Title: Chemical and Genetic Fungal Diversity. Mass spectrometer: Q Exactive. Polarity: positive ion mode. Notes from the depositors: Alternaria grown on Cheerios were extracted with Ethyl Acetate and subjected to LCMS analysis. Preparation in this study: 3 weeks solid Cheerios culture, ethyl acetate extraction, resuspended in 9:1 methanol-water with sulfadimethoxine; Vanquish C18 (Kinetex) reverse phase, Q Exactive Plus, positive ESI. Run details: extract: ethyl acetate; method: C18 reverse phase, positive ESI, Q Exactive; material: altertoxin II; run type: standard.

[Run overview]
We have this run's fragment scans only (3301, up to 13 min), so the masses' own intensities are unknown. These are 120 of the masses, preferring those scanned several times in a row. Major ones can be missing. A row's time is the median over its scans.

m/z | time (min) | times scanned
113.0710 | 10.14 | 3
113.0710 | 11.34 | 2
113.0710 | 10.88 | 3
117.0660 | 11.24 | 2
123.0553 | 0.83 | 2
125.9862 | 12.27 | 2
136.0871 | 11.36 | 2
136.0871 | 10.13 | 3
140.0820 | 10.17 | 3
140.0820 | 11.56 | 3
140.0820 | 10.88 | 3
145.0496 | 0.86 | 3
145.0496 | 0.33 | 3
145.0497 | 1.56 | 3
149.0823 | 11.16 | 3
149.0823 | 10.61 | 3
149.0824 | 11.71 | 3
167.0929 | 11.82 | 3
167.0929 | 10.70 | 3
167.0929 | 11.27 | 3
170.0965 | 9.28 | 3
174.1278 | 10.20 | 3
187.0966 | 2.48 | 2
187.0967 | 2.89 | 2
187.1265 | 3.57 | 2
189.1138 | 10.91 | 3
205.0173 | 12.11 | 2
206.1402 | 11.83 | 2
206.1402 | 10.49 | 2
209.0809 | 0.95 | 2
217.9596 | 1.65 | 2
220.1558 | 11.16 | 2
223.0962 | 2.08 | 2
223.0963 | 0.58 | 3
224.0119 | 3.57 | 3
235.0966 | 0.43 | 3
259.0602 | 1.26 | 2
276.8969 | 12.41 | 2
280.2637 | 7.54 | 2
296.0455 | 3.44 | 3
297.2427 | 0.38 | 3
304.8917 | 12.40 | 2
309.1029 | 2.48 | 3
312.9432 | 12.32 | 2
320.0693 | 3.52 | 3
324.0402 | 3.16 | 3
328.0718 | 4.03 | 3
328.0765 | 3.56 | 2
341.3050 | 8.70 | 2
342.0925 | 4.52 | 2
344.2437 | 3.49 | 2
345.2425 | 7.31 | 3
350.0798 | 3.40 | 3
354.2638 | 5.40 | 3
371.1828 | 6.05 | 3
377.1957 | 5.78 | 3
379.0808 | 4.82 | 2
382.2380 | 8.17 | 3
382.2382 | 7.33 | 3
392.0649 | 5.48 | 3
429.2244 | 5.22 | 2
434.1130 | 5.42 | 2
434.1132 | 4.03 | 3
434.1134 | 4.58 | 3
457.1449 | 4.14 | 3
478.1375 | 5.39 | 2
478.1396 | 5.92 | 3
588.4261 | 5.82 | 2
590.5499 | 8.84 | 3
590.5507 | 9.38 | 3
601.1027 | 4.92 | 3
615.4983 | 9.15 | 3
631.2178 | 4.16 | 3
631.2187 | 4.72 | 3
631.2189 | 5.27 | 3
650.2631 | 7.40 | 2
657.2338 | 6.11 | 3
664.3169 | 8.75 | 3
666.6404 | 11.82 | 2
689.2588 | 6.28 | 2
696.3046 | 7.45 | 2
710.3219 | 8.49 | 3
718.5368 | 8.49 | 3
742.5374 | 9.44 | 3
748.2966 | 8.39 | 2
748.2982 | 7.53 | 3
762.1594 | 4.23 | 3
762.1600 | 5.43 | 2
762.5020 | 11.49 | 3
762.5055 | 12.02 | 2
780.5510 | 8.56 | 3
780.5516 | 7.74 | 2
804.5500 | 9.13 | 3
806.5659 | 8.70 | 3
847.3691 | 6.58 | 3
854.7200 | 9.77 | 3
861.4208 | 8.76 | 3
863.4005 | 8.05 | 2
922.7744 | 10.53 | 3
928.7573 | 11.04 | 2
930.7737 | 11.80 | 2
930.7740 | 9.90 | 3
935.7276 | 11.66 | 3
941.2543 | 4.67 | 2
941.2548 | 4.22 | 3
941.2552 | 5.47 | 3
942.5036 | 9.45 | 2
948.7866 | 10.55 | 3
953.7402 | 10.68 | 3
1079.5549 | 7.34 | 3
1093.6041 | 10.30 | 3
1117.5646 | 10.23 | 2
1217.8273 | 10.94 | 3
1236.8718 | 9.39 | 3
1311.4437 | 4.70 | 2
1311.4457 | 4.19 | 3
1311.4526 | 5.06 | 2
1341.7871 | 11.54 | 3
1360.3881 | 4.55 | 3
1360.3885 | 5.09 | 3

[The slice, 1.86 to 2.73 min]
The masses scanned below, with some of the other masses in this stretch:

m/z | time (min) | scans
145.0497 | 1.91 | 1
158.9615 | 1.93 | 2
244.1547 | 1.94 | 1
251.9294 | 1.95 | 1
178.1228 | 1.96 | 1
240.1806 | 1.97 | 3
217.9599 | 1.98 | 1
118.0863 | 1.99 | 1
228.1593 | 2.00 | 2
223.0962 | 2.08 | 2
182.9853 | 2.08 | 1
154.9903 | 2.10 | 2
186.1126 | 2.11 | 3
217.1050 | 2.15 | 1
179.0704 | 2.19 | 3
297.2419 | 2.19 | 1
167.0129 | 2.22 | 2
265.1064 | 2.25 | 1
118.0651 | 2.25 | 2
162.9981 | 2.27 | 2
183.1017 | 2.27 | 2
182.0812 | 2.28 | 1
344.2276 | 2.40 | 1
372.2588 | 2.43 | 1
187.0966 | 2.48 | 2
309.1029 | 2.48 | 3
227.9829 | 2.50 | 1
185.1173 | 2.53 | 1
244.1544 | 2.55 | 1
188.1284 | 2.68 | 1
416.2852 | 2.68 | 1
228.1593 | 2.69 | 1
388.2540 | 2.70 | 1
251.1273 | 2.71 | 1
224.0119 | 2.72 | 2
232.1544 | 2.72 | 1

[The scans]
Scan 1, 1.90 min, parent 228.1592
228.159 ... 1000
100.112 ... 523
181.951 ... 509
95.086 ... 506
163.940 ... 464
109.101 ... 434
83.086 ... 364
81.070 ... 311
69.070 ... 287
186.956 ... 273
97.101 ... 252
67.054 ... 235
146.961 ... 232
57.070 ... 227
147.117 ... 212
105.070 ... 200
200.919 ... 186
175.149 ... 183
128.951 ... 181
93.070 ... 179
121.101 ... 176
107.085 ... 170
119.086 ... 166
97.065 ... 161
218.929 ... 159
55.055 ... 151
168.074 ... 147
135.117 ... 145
Ion formula C12H22NO3+; adduct and structure open. (p = 0.94).
Assigned peaks:
  55.055 C4H7+
  57.070 C4H9+
  67.054 C5H7+
  69.070 C5H9+
  81.070 C6H9+
  83.086 C6H11+
  93.070 C7H9+
  95.086 C7H11+
  97.065 C6H9O+
  97.101 C7H13+
  105.070 C8H9+
  107.085 C8H11+
  109.101 C8H13+
  119.086 C9H11+
  121.101 C9H13+
  135.117 C10H15+
  147.117 C11H15+
  228.159 C12H22NO3+ precursor

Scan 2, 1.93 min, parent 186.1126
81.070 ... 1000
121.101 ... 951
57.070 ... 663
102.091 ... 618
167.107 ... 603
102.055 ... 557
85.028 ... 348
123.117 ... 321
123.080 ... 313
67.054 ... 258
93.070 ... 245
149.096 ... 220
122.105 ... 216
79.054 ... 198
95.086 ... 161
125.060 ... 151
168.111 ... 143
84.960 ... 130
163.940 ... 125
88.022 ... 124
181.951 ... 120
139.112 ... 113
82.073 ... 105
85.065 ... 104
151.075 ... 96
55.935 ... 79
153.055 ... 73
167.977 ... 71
C9H16NO3+; most likely C9H15NO3 as [M+H]+. No structure assigned. This scan alone may not settle the call. (p = 0.77).
Structure candidates for C9H15NO3 [M+H]+, most likely first:
  CC(=O)CC(=O)NC(=O)CC(C)C (in silico) 0.06
  2-methyl-N-(3-oxobutanoyl)butanamide, CCC(C)C(=O)NC(=O)CC(C)=O 0.05
  N-(3-oxobutanoyl)pentanamide, CCCCC(=O)NC(=O)CC(C)=O 0.04
  not listed 0.85
Assigned peaks:
  57.070 C4H9+
  67.054 C5H7+
  79.054 C6H7+
  81.070 C6H9+
  85.028 C4H5O2+
  85.065 C5H9O+
  93.070 C7H9+
  95.086 C7H11+
  102.055 C4H8NO2+
  102.091 C5H12NO+
  123.080 C8H11O+
  125.060 C7H9O2+
  151.075 C9H11O2+

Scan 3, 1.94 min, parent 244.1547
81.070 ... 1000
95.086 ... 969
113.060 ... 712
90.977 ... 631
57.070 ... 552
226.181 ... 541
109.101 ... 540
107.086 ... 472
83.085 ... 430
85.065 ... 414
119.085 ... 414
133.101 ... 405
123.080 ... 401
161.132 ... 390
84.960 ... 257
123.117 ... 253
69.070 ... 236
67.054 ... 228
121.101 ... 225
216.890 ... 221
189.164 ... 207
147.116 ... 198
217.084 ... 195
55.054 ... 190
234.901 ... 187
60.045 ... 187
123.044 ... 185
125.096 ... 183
Ion formula C12H22NO4+; adduct and structure open. This scan alone may not settle the call. (p = 0.91).
Assigned peaks:
  55.054 C4H7+
  57.070 C4H9+
  60.045 C2H6NO+
  67.054 C5H7+
  69.070 C5H9+
  81.070 C6H9+
  83.085 C6H11+
  85.065 C5H9O+
  95.086 C7H11+
  107.086 C8H11+
  109.101 C8H13+
  113.060 C6H9O2+
  119.085 C9H11+
  121.101 C9H13+
  123.044 C7H7O2+
  123.080 C8H11O+
  123.117 C9H15+
  125.096 C8H13O+
  133.101 C10H13+
  147.116 C11H15+

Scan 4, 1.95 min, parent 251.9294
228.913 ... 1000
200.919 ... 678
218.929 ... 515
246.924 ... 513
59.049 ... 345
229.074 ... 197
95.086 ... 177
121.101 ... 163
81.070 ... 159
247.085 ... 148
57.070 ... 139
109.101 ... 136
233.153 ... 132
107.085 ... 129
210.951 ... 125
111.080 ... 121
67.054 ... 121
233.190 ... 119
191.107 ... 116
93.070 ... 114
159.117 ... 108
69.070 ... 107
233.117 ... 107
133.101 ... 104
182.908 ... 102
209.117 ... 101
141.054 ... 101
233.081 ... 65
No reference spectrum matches. No formula scored well.

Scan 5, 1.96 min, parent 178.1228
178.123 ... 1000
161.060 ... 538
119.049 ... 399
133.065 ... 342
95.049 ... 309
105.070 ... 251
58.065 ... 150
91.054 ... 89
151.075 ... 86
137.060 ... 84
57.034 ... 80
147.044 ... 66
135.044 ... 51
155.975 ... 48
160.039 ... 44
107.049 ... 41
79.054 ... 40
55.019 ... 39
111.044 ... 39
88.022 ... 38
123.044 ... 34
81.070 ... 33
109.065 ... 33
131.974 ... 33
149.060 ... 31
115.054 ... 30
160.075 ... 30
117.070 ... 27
Ion formula C11H16NO+; adduct and structure open. (p = 0.96).
Structure candidates for C11H16NO [M]+, most likely first:
  (2-formylphenyl)methyl-trimethylazanium, C[N+](C)(C)Cc1ccccc1C=O 0.13
  trimethyl(phenacyl)azanium, C[N+](C)(C)CC(=O)c1ccccc1 0.04
  (3-formylphenyl)methyl-trimethylazanium, C[N+](C)(C)Cc1cccc(C=O)c1 0.03
  not listed 0.80
Assigned peaks:
  55.019 C3H3O+
  57.034 C3H5O+
  58.065 C3H8N+
  79.054 C6H7+
  81.070 C6H9+
  91.054 C7H7+
  95.049 C6H7O+
  105.070 C8H9+
  107.049 C7H7O+
  109.065 C7H9O+
  115.054 C9H7+
  117.070 C9H9+
  119.049 C8H7O+
  133.065 C9H9O+
  178.123 C11H16NO+ precursor

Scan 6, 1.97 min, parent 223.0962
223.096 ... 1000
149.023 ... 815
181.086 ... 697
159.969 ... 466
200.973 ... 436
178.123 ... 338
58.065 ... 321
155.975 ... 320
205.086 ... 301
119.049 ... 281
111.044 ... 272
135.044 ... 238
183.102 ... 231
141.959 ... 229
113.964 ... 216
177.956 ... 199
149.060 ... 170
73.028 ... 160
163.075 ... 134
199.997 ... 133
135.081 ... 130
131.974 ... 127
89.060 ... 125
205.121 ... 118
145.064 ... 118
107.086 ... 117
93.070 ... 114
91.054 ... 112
Ion formula C12H15O4+; adduct and structure open. (p = 0.97).
Assigned peaks:
  73.028 C3H5O2+
  89.060 C4H9O2+
  91.054 C7H7+
  93.070 C7H9+
  107.086 C8H11+
  111.044 C6H7O2+
  119.049 C8H7O+
  135.044 C8H7O2+
  135.081 C9H11O+
  145.064 C10H9O+
  149.023 C8H5O3+
  149.060 C9H9O2+
  163.075 C10H11O2+
  181.086 C10H13O3+
  205.086 C12H13O3+
  223.096 C12H15O4+ precursor

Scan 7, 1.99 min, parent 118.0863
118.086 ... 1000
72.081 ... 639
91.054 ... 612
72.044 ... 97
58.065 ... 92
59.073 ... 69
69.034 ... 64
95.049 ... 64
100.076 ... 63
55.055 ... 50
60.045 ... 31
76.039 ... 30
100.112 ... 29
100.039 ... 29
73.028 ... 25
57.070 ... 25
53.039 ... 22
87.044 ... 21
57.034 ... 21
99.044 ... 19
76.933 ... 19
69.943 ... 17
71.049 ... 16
Ion formula C5H12NO2+; adduct and structure open. (p = 1.00).
Assigned peaks:
  55.055 C4H7+
  58.065 C3H8N+
  60.045 C2H6NO+
  69.034 C4H5O+
  72.044 C3H6NO+
  72.081 C4H10N+
  76.039 C2H6NO2+
  100.076 C5H10NO+
  118.086 C5H12NO2+ precursor

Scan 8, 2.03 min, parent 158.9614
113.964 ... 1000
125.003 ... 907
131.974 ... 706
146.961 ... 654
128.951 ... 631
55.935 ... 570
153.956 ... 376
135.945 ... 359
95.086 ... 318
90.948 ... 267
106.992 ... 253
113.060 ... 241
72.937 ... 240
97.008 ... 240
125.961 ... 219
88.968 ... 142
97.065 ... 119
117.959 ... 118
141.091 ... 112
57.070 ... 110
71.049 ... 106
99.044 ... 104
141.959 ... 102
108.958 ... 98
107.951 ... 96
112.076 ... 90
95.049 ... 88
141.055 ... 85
Likely salt cluster ion. (p = 0.97)

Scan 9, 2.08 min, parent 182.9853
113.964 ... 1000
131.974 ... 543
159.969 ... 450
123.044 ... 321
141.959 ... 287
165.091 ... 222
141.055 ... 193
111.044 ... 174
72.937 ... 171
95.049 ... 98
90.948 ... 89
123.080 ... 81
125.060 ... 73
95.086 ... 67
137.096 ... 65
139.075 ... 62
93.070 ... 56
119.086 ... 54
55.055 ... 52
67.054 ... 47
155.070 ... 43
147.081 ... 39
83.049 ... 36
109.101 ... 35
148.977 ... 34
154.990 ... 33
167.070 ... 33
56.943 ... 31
Reads as iron adduct ion (FeC5H7N2O2+). (p = 0.88)

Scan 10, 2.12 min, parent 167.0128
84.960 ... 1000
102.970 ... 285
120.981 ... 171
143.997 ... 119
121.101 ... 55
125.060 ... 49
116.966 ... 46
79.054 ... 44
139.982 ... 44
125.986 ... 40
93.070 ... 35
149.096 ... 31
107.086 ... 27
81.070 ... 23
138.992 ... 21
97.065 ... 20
Likely inorganic or metal-containing ion. (p = 0.80)

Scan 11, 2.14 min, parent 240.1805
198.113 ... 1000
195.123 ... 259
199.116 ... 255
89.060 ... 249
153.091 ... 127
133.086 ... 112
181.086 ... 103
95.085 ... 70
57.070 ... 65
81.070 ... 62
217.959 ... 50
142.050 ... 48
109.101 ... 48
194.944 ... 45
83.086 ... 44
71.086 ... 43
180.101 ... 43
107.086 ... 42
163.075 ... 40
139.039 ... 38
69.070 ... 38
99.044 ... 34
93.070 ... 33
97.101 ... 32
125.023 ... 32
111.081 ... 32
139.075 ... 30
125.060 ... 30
Ion formula probably C10H26NO5+. This scan alone may not settle the call. Much of the strong signal is not assigned to this ion.

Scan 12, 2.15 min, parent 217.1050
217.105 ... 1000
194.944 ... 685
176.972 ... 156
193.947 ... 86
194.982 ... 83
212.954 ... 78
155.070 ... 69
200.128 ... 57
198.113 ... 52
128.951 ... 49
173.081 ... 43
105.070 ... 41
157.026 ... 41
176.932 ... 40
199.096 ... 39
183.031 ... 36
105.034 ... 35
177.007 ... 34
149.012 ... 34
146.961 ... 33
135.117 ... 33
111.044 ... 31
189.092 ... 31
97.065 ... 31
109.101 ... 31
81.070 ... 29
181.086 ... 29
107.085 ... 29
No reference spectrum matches. No formula scored well. Small ions: 105.070 C8H9+.

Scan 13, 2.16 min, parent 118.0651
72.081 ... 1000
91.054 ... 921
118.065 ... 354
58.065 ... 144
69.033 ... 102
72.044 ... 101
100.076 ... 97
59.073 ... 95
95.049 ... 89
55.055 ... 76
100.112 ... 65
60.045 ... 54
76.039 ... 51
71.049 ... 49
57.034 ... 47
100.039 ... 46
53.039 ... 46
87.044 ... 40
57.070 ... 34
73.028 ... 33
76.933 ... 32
Ion formula probably C8H8N+.

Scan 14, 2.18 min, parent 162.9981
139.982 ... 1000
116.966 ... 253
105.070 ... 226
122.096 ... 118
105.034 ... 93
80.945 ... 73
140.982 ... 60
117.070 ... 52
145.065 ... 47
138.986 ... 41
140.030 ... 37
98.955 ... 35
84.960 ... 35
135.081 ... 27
Likely inorganic or metal-containing ion. This scan alone may not settle the call. (p = 0.78)

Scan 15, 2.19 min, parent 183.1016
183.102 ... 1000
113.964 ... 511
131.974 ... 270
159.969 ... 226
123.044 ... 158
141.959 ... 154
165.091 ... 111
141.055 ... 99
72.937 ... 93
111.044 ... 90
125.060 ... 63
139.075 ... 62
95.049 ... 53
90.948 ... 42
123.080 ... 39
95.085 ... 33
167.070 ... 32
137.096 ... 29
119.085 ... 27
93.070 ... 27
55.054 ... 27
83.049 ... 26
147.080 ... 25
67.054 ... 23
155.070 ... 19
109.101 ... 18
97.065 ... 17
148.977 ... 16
C10H15O3+; most likely C10H14O3 as [M+H]+. No structure assigned.

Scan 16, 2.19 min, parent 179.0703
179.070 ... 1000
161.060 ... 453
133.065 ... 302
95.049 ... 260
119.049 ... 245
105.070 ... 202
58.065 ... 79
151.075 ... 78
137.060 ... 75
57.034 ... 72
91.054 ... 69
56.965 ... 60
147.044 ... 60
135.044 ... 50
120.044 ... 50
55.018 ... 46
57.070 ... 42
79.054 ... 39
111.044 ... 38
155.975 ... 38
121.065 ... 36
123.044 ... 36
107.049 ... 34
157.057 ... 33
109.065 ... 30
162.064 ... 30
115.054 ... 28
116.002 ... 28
C10H11O3+; most likely C10H10O3 as [M+H]+. No structure assigned. (p = 0.87).
Assigned peaks:
  55.018 C3H3O+
  57.034 C3H5O+
  79.054 C6H7+
  91.054 C7H7+
  95.049 C6H7O+
  105.070 C8H9+
  107.049 C7H7O+
  109.065 C7H9O+
  111.044 C6H7O2+
  115.054 C9H7+
  119.049 C8H7O+
  121.065 C8H9O+
  123.044 C7H7O2+
  133.065 C9H9O+
  135.044 C8H7O2+
  137.060 C8H9O2+
  147.044 C9H7O2+
  151.075 C9H11O2+
  161.060 C10H9O2+
  179.070 C10H11O3+ precursor

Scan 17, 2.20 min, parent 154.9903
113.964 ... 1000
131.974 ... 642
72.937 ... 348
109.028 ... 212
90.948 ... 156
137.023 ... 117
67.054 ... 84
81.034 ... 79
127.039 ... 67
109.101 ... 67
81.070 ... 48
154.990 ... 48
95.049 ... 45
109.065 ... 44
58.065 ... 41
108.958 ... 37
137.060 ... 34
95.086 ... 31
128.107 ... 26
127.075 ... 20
Reads as iron adduct ion (FeC4H7N2O+). (p = 0.93)

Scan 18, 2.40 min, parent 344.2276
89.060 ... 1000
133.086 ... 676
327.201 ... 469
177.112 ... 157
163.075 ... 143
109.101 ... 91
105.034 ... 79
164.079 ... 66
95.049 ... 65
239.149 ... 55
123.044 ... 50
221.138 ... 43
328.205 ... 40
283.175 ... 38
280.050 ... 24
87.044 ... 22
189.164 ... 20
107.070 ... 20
C14H30O8, seen as [M+NH4]+; assigned to heptaethylene glycol, OCCOCCOCCOCCOCCOCCOCCO. (p = 0.94). Likely class: Organooxygen compounds.
Structure candidates for C14H30O8 [M+NH4]+, most likely first:
  heptaethylene glycol, OCCOCCOCCOCCOCCOCCOCCO 0.94
  not listed 0.06
Assigned peaks:
  89.060 C4H9O2+ from *CCOCCO
  95.049 C6H7O+
  105.034 C7H5O+
  109.101 C8H13+
  123.044 C7H7O2+
  133.086 C6H13O3+ from *CCOCCOCCO
  163.075 C10H11O2+
  177.112 C8H17O4+ from *CCOCCOCCOCCO
  239.149 C10H23O6+ from *OCCOCCOCCOCCOCCO
  327.201 C14H31O8+

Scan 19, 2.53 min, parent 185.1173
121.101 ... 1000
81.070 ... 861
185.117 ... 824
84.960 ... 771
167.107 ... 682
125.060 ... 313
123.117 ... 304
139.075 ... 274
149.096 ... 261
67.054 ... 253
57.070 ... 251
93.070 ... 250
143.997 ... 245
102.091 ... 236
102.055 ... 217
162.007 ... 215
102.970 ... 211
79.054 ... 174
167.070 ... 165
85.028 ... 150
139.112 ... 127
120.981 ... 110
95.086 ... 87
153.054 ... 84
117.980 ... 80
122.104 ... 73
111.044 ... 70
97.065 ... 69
C10H17O3+; most likely C10H16O3 as [M+H]+. No structure assigned. (p = 0.93).
Assigned peaks:
  57.070 C4H9+
  67.054 C5H7+
  79.054 C6H7+
  81.070 C6H9+
  85.028 C4H5O2+
  93.070 C7H9+
  95.086 C7H11+
  97.065 C6H9O+
  111.044 C6H7O2+
  121.101 C9H13+
  123.117 C9H15+
  125.060 C7H9O2+
  139.075 C8H11O2+
  139.112 C9H15O+
  149.096 C10H13O+
  167.107 C10H15O2+
  185.117 C10H17O3+ precursor

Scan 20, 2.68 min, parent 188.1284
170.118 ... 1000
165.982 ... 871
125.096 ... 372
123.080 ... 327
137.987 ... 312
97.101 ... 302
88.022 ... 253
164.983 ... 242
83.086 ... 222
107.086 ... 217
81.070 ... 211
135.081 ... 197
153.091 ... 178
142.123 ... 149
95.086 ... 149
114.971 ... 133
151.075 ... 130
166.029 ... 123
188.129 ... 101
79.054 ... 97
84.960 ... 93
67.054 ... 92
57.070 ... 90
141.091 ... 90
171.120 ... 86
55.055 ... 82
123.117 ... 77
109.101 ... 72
Ion formula C9H18NO3+; adduct and structure open. (p = 1.00).
Assigned peaks:
  55.055 C4H7+
  57.070 C4H9+
  67.054 C5H7+
  79.054 C6H7+
  81.070 C6H9+
  83.086 C6H11+
  95.086 C7H11+
  97.101 C7H13+
  107.086 C8H11+
  109.101 C8H13+
  123.080 C8H11O+
  125.096 C8H13O+
  135.081 C9H11O+
  141.091 C8H13O2+
  142.123 C8H16NO+
  153.091 C9H13O2+
  170.118 C9H16NO2+
  188.129 C9H18NO3+ precursor

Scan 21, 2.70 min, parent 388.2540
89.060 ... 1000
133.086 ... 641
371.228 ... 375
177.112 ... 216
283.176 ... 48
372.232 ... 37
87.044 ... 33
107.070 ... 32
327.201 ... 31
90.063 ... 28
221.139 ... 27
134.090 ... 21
C16H34O9, seen as [M+NH4]+; assigned to Octaethylene glycol, OCCOCCOCCOCCOCCOCCOCCOCCO. (p = 0.91). Likely class: Organooxygen compounds.
Structure candidates for C16H34O9 [M+NH4]+, most likely first:
  Octaethylene glycol, OCCOCCOCCOCCOCCOCCOCCOCCO 0.91
  not listed 0.09
Assigned peaks:
  89.060 C4H9O2+ from *CCOCCO
  133.086 C6H13O3+ from *CCOCCOCCO
  177.112 C8H17O4+ from *CCOCCOCCOCCO
  283.176 C12H27O7+ from *OCCOCCOCCOCCOCCOCCO
  371.228 C16H35O9+

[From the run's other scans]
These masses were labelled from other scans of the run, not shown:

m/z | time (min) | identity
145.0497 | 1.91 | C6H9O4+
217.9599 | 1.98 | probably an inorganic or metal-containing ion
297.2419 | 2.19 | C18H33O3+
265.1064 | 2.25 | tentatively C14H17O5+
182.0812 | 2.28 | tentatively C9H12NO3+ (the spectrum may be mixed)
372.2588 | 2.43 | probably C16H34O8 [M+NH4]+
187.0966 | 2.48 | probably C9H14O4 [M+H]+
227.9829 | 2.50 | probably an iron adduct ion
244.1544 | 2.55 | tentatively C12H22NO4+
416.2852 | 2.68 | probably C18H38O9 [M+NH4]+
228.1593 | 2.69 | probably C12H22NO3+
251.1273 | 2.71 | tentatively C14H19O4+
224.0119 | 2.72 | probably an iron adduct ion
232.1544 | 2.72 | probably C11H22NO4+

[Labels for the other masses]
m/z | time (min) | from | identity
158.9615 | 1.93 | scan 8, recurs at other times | probably a salt cluster ion (perhaps background, or a peak's tail)
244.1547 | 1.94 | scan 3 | probably C12H22NO4+
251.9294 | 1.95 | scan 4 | not assigned
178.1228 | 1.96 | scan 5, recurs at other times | C11H16NO+ (perhaps background, or a peak's tail)
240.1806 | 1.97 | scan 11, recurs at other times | tentatively C10H26NO5+ (the spectrum may be mixed) (perhaps background, or a peak's tail)
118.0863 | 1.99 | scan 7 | C5H12NO2+
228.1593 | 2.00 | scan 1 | C12H22NO3+
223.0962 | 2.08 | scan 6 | C12H15O4+
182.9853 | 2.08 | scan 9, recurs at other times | probably an iron adduct ion (perhaps background, or a peak's tail)
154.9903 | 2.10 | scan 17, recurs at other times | probably an iron adduct ion (perhaps background, or a peak's tail)
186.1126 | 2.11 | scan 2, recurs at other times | probably C9H15NO3 [M+H]+ (perhaps background, or a peak's tail)
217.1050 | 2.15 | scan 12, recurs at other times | not assigned (perhaps background, or a peak's tail)
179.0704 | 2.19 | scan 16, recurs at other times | probably C10H10O3 [M+H]+ (perhaps background, or a peak's tail)
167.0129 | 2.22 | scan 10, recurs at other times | probably an inorganic or metal-containing ion (perhaps background, or a peak's tail)
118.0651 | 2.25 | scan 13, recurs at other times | tentatively C8H8N+ (perhaps background, or a peak's tail)
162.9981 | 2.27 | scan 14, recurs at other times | probably an inorganic or metal-containing ion (perhaps background, or a peak's tail)
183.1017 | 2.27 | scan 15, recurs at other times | probably C10H14O3 [M+H]+ (perhaps background, or a peak's tail)
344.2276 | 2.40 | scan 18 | heptaethylene glycol, C14H30O8 [M+NH4]+, usually a lab contaminant
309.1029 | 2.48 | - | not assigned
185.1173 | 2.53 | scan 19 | probably C10H16O3 [M+H]+
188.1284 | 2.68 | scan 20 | C9H18NO3+
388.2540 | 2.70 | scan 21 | Octaethylene glycol, C16H34O9 [M+NH4]+, usually a lab contaminant